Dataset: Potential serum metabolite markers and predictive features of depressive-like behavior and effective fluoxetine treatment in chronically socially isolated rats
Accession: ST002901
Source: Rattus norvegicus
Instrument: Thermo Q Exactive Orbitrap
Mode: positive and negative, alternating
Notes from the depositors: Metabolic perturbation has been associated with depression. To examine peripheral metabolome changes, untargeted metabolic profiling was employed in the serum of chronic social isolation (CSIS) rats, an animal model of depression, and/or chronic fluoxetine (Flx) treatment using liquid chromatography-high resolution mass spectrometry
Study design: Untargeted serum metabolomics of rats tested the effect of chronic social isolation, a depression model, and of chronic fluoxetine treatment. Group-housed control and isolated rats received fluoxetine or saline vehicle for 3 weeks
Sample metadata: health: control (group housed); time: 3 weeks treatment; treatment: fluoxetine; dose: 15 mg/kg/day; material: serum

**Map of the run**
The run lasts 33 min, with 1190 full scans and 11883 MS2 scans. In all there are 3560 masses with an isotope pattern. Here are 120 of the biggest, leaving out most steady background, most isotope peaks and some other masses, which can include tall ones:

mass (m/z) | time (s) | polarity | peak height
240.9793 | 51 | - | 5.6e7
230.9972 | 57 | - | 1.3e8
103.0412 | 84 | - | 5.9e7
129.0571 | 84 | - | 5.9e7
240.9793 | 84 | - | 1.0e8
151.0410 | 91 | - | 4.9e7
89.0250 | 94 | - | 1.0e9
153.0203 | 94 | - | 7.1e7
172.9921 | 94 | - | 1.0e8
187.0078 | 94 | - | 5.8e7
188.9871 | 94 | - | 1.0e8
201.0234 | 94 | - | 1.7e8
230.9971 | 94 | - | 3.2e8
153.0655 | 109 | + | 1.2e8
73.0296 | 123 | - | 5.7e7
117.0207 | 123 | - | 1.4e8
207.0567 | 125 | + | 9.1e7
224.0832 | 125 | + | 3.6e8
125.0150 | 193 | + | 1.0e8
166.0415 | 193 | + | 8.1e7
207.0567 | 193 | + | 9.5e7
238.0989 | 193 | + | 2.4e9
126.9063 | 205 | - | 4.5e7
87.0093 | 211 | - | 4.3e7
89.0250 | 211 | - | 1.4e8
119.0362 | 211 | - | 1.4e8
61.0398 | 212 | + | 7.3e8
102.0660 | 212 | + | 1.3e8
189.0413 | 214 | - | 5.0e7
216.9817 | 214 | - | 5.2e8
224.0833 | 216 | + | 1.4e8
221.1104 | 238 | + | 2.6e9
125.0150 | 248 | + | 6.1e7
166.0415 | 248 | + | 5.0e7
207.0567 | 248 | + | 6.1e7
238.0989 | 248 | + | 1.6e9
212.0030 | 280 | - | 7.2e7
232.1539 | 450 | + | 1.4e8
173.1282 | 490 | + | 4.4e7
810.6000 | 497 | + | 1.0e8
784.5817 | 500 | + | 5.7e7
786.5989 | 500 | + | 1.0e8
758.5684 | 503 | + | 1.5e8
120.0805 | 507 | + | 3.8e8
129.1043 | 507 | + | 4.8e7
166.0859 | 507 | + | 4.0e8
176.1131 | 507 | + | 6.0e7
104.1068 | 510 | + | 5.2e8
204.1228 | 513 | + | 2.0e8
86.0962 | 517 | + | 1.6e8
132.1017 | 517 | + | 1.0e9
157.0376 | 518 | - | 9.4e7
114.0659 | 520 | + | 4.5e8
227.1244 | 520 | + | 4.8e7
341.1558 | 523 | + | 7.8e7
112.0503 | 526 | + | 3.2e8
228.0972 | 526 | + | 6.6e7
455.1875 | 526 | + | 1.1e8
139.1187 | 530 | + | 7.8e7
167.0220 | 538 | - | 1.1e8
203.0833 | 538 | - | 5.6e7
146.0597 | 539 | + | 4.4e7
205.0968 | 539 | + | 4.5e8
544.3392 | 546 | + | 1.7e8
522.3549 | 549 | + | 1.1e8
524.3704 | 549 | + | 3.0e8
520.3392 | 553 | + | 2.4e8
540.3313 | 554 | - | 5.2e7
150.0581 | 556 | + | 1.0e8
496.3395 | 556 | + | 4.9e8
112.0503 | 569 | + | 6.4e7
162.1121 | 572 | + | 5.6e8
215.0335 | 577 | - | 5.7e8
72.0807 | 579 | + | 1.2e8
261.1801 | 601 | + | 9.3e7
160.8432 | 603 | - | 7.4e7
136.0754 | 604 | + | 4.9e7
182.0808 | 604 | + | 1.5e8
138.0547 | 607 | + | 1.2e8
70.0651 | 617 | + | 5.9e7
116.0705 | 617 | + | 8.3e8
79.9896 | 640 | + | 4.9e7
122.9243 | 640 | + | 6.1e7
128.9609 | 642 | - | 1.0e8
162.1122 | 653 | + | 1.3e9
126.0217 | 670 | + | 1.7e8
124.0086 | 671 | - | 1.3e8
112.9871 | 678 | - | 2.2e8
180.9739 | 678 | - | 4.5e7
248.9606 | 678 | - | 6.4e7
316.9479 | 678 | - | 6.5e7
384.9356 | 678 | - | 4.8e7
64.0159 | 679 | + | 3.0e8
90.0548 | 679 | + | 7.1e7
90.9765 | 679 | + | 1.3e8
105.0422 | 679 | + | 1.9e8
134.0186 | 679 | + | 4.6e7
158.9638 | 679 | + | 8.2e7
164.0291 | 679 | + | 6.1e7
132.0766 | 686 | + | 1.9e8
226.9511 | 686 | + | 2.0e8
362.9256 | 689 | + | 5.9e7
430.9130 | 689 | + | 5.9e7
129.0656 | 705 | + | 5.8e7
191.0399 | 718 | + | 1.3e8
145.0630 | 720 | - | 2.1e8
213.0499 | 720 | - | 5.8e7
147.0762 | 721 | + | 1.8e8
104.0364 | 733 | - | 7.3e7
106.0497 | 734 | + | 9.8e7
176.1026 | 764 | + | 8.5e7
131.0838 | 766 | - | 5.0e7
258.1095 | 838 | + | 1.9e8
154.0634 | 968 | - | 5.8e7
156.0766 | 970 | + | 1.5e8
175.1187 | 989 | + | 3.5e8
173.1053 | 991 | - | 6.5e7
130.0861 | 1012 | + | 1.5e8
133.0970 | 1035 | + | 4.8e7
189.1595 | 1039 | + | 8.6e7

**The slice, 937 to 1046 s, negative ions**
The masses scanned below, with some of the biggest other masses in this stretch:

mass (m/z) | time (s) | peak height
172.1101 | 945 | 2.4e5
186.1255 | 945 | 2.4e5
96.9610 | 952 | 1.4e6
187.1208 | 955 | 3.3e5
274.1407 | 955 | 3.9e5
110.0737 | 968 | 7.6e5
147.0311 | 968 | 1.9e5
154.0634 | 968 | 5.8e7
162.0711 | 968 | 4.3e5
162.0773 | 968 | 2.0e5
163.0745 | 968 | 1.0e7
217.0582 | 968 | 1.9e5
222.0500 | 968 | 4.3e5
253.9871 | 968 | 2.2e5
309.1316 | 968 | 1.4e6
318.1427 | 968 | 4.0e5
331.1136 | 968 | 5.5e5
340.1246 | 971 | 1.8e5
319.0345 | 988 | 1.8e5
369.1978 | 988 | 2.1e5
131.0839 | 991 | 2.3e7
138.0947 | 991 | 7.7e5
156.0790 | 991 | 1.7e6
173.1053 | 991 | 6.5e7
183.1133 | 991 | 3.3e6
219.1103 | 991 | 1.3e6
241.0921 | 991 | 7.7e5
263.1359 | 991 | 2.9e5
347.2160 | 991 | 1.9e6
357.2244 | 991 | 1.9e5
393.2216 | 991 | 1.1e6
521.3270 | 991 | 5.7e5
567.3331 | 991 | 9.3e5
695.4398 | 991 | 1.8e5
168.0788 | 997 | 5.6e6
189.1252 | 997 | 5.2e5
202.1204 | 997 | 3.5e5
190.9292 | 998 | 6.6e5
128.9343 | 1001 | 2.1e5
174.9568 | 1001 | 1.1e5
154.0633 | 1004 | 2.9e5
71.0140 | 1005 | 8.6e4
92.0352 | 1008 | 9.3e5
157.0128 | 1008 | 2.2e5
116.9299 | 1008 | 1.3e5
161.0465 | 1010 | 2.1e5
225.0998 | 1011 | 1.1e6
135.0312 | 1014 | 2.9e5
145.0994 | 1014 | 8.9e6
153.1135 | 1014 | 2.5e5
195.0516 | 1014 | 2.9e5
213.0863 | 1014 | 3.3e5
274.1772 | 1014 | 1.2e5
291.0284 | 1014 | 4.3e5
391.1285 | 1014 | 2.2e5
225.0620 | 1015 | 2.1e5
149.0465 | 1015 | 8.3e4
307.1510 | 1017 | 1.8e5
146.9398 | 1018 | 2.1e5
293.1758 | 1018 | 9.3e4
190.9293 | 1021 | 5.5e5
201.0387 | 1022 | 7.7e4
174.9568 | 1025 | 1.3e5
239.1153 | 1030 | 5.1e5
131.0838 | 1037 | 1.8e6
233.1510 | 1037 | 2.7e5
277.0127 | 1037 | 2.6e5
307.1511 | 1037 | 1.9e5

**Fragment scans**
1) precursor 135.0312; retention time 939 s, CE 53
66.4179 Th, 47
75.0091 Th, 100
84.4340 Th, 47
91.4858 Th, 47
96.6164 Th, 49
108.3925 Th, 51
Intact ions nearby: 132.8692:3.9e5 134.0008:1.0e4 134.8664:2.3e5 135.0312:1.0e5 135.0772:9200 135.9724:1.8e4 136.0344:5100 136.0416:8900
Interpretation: Tentative composition C5H3N4O-. This scan alone may not settle the call. The spectrum may be mixed.

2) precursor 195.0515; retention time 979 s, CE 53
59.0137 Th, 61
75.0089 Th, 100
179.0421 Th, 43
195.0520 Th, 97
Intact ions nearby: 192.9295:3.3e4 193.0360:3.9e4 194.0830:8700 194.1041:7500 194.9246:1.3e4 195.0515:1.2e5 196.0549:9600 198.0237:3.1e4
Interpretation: Tentative composition C7H7N4O3-. This scan alone may not settle the call. (p = 0.90).
Peaks: 195.0520 C7H7N4O3- (precursor); 75.0089 C2H3O3-; 59.0137 C2H3O2-

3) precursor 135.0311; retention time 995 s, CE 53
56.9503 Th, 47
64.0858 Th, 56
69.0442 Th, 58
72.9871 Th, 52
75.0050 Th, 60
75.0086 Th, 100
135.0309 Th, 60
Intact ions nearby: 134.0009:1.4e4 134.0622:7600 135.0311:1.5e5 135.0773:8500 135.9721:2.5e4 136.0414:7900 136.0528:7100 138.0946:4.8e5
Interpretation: Tentative composition C5H3N4O-. Much of the strong signal is not assigned to this ion.

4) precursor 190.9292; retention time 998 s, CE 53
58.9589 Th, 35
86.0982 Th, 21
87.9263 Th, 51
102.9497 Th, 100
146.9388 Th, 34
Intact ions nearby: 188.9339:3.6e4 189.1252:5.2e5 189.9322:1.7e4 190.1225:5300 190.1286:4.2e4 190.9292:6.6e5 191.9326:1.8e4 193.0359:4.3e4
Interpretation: Likely inorganic or metal-containing ion. (p = 0.80)

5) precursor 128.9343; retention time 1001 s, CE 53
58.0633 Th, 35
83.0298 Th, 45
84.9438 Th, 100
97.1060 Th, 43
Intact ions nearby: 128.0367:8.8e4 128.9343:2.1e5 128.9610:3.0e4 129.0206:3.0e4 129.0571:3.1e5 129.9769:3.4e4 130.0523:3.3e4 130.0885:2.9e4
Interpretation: Likely inorganic or metal-containing ion. This scan alone may not settle the call. (p = 0.78) The spectrum may be mixed.

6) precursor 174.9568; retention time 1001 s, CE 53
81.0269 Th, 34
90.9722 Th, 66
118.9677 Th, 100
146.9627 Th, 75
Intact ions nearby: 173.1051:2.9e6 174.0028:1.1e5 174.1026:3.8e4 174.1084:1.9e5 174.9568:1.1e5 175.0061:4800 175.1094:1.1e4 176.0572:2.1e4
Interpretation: Likely inorganic or metal-containing ion. This scan alone may not settle the call. (p = 0.78)

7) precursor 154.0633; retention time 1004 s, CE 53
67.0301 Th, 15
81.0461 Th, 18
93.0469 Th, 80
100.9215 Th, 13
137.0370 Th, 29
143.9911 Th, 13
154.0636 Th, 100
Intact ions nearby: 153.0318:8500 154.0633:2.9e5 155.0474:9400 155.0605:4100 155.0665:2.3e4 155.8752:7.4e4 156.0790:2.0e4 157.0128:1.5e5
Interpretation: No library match. Formula: undetermined. Losses from the precursor: NH3 to 137.0370.

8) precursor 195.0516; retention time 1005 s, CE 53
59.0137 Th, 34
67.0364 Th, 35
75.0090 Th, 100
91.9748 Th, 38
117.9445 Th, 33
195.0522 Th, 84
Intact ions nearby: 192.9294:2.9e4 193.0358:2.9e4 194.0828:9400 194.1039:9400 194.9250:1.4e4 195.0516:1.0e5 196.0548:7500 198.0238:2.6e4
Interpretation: Tentative composition C7H7N4O3-. This scan alone may not settle the call. (p = 0.90).
Peaks: 195.0522 C7H7N4O3- (precursor); 75.0090 C2H3O3-; 59.0137 C2H3O2-

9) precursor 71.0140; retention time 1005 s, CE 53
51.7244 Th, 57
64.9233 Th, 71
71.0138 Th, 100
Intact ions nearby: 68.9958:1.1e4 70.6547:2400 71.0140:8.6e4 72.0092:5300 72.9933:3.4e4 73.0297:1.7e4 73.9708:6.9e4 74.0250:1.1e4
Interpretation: Tentative composition C3H3O2-. Another ion of the same compound would help confirm this.

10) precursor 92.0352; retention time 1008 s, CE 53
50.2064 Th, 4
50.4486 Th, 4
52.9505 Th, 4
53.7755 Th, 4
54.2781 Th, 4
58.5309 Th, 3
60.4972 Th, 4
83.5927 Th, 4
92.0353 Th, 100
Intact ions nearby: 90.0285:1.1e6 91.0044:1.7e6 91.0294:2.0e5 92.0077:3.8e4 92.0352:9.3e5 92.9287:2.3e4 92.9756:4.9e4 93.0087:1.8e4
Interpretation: Tentative composition C2H6NO3-. This scan alone may not settle the call.

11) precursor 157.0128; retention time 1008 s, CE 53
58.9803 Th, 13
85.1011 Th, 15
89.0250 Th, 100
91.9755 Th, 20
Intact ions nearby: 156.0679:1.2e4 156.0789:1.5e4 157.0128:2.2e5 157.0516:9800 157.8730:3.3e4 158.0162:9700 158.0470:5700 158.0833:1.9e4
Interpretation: Tentative composition C5H2N4NaO-. Another ion of the same compound would help confirm this. Much of the strong signal is not assigned to this ion.

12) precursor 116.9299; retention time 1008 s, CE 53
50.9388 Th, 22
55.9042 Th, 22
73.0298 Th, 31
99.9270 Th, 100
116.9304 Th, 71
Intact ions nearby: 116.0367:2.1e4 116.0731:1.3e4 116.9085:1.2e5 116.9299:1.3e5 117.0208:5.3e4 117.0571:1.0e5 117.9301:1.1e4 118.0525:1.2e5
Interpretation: Likely inorganic or metal-containing ion. (p = 0.65) The spectrum may be mixed.

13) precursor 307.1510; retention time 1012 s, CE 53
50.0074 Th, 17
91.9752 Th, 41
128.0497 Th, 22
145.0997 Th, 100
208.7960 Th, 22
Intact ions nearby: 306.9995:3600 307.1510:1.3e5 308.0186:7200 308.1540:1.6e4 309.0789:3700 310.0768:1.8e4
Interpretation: Tentative composition C12H23N2O7-. This scan alone may not settle the call. (p = 0.72).
Candidates for C12H24N2O7 [M-H]-, with the chance of each: fructosyl-lysine, NC(CCCCNCC(=O)C(O)C(O)C(O)CO)C(=O)O 30%; NCCCCC(NC1OC(CO)C(O)C(O)C1O)C(=O)O 4%; not listed 66%
Peaks: 145.0997 C6H13N2O2-

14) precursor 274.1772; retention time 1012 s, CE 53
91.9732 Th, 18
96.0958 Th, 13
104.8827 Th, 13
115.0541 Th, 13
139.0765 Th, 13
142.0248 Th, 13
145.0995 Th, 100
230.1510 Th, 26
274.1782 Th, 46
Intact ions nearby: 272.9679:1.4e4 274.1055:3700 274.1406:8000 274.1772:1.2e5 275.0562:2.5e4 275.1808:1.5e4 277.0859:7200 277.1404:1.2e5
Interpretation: Tentative composition C12H24N3O4-. (p = 0.55).
Peaks: 274.1782 C12H24N3O4- (precursor); 230.1510 C10H20N3O3- (loss of C2H4O); 145.0995 C6H13N2O2-; 139.0765 C8H11O2-

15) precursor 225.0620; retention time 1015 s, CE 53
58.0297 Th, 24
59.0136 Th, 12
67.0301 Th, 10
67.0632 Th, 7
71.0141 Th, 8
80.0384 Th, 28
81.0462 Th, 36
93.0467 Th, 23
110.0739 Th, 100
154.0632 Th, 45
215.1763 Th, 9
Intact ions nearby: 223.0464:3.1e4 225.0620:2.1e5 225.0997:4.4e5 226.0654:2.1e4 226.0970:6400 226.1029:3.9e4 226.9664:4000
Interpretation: Tentative composition C8H9N4O4-. Another ion of the same compound would help confirm this. (p = 0.61) The spectrum may be mixed.
Peaks: 154.0632 C6H8N3O2- (loss of C2HNO2); 93.0467 C5H5N2-; 81.0462 C4H5N2-; 80.0384 C4H4N2-•; 71.0141 C3H3O2-; 67.0301 C3H3N2-; 59.0136 C2H3O2-; 58.0297 C2H4NO-

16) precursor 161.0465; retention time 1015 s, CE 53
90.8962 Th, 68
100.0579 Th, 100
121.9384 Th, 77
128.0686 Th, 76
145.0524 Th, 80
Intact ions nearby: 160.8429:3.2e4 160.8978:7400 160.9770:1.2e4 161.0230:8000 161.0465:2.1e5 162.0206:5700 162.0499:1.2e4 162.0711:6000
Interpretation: Tentative composition C7H5N4O-. Another ion of the same compound would help confirm this. Much of the strong signal is not assigned to this ion.

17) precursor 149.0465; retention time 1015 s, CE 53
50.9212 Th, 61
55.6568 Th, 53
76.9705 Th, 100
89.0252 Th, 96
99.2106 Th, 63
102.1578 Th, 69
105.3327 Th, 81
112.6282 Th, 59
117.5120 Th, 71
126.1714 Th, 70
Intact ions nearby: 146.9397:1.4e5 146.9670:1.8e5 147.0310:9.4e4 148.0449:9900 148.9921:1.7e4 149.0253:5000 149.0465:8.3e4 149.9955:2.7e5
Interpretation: Tentative composition C6H5N4O-. Much of the strong signal is not assigned to this ion.

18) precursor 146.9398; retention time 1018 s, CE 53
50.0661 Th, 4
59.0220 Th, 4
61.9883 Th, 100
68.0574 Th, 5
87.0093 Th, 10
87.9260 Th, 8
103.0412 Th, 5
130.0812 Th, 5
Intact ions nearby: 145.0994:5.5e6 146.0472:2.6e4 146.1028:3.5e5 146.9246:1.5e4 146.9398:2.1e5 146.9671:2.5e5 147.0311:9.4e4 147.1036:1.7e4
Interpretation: Likely inorganic or metal-containing ion. This scan alone may not settle the call. (p = 0.78) The spectrum may be mixed.

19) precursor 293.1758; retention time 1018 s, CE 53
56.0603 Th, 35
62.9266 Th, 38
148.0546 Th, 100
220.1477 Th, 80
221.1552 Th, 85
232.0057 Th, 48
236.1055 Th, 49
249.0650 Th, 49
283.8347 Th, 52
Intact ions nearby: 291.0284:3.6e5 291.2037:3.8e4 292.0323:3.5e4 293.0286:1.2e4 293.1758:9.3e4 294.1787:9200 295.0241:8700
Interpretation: Tentative composition C17H25O4-. Much of the strong signal is not assigned to this ion.

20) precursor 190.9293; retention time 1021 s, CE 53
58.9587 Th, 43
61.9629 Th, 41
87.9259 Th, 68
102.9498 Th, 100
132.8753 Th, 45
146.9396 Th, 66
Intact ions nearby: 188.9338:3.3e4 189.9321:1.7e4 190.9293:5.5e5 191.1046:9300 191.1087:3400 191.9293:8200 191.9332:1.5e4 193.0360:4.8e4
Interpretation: Likely inorganic or metal-containing ion. (p = 0.80)

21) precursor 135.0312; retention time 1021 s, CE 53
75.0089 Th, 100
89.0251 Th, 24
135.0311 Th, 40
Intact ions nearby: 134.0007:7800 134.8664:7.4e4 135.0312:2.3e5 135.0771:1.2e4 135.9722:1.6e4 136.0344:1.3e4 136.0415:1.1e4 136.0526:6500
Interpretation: Tentative composition C5H3N4O-. This scan alone may not settle the call.

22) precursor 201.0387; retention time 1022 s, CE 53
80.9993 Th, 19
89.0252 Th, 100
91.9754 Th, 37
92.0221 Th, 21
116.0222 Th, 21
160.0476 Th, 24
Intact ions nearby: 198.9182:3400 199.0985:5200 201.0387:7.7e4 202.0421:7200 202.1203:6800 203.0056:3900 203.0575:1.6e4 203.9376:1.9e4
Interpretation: Tentative composition C7H6N4NaO2-. Another ion of the same compound would help confirm this. (p = 0.82).
Peaks: 80.9993 C4HO2-

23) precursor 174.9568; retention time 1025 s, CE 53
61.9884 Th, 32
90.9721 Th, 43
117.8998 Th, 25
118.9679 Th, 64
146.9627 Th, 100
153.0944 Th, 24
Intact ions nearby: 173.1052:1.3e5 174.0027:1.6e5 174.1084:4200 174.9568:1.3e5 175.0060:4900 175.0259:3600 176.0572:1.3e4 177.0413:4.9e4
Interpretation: Likely inorganic or metal-containing ion. This scan alone may not settle the call. (p = 0.78)

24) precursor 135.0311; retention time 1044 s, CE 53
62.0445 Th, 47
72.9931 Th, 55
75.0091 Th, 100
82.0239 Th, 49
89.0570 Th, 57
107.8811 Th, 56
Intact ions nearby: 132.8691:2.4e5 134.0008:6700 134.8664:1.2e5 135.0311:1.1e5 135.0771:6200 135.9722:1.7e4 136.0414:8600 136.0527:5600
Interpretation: Tentative composition C5H3N4O-. Much of the strong signal is not assigned to this ion. The spectrum may be mixed.

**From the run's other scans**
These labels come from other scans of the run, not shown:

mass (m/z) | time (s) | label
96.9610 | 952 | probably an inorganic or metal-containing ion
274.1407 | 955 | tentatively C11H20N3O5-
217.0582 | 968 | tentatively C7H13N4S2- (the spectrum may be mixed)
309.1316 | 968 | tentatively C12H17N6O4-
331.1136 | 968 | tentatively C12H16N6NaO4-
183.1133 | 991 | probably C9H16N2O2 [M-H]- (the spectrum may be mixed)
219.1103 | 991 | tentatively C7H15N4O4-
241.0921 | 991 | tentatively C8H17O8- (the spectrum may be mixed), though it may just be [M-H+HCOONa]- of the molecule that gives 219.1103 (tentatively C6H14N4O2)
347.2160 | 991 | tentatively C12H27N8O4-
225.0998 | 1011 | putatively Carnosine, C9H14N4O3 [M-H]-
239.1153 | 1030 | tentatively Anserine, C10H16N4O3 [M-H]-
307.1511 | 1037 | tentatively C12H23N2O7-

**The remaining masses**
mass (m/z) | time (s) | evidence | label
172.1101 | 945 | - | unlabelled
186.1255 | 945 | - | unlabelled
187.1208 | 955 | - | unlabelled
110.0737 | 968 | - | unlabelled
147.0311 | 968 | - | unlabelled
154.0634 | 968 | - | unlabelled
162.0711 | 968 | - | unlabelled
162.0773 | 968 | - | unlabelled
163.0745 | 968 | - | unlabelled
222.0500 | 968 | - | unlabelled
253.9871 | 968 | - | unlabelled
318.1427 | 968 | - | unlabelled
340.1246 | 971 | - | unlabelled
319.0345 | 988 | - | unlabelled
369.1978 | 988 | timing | probably [M+Na-2H]- of the molecule that gives 347.2160 (tentatively C12H28N8O4)
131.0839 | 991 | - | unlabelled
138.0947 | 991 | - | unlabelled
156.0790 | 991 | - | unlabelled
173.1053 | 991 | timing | probably [M-H]- of the molecule that gives 219.1103 (tentatively C6H14N4O2)
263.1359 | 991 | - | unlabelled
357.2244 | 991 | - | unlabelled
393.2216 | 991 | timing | probably [M+HCOO]- of the molecule that gives 347.2160 (tentatively C12H28N8O4)
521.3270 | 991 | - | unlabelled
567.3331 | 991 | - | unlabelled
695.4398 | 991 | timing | probably [2M-H]- of the molecule that gives 347.2160 (tentatively C12H28N8O4)
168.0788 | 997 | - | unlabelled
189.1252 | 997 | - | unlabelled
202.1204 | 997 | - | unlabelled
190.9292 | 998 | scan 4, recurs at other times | probably an inorganic or metal-containing ion (perhaps background, or a peak's tail)
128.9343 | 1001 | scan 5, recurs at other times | probably an inorganic or metal-containing ion (perhaps background, or a peak's tail)
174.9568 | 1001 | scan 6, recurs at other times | probably an inorganic or metal-containing ion (perhaps background, or a peak's tail)
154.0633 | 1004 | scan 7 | unlabelled
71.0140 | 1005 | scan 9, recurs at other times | tentatively C3H3O2- (perhaps background, or a peak's tail)
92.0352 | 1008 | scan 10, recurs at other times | tentatively C2H6NO3- (perhaps background, or a peak's tail)
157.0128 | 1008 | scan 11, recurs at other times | tentatively C5H2N4NaO- (the spectrum may be mixed) (perhaps background, or a peak's tail)
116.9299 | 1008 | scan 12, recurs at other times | probably an inorganic or metal-containing ion (perhaps background, or a peak's tail)
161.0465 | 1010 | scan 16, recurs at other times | tentatively C7H5N4O- (the spectrum may be mixed) (perhaps background, or a peak's tail)
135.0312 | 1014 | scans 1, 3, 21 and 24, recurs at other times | tentatively C5H3N4O- (the spectrum may be mixed) (perhaps background, or a peak's tail)
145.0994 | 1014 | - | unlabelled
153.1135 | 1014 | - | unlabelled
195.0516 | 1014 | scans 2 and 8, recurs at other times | tentatively C7H7N4O3- (perhaps background, or a peak's tail)
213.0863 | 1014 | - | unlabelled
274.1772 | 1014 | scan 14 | tentatively C12H24N3O4-
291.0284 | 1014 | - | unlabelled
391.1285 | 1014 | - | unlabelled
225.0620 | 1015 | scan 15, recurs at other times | tentatively C8H9N4O4- (the spectrum may be mixed) (perhaps background, or a peak's tail)
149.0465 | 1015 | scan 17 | tentatively C6H5N4O- (the spectrum may be mixed)
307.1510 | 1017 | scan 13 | tentatively C12H23N2O7-
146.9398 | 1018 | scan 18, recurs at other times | probably an inorganic or metal-containing ion (perhaps background, or a peak's tail)
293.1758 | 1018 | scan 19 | tentatively C17H25O4- (the spectrum may be mixed)
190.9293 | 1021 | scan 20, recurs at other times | probably an inorganic or metal-containing ion (perhaps background, or a peak's tail)
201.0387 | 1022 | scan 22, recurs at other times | tentatively C7H6N4NaO2- (perhaps background, or a peak's tail)
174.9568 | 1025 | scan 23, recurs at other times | probably an inorganic or metal-containing ion (perhaps background, or a peak's tail)
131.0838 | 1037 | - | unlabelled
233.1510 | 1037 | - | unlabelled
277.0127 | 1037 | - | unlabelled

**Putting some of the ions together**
- At 991 s, 4 masses probably come from one molecule, C12H28N8O4: 347.2160 [M-H]-, 393.2216 [M+HCOO]-, 369.1978 [M+Na-2H]- and 695.4398 [2M-H]-.
- At 991 s, 2 masses probably come from one molecule, C6H14N4O2: 219.1103 [M+HCOO]- and 173.1053 [M-H]-.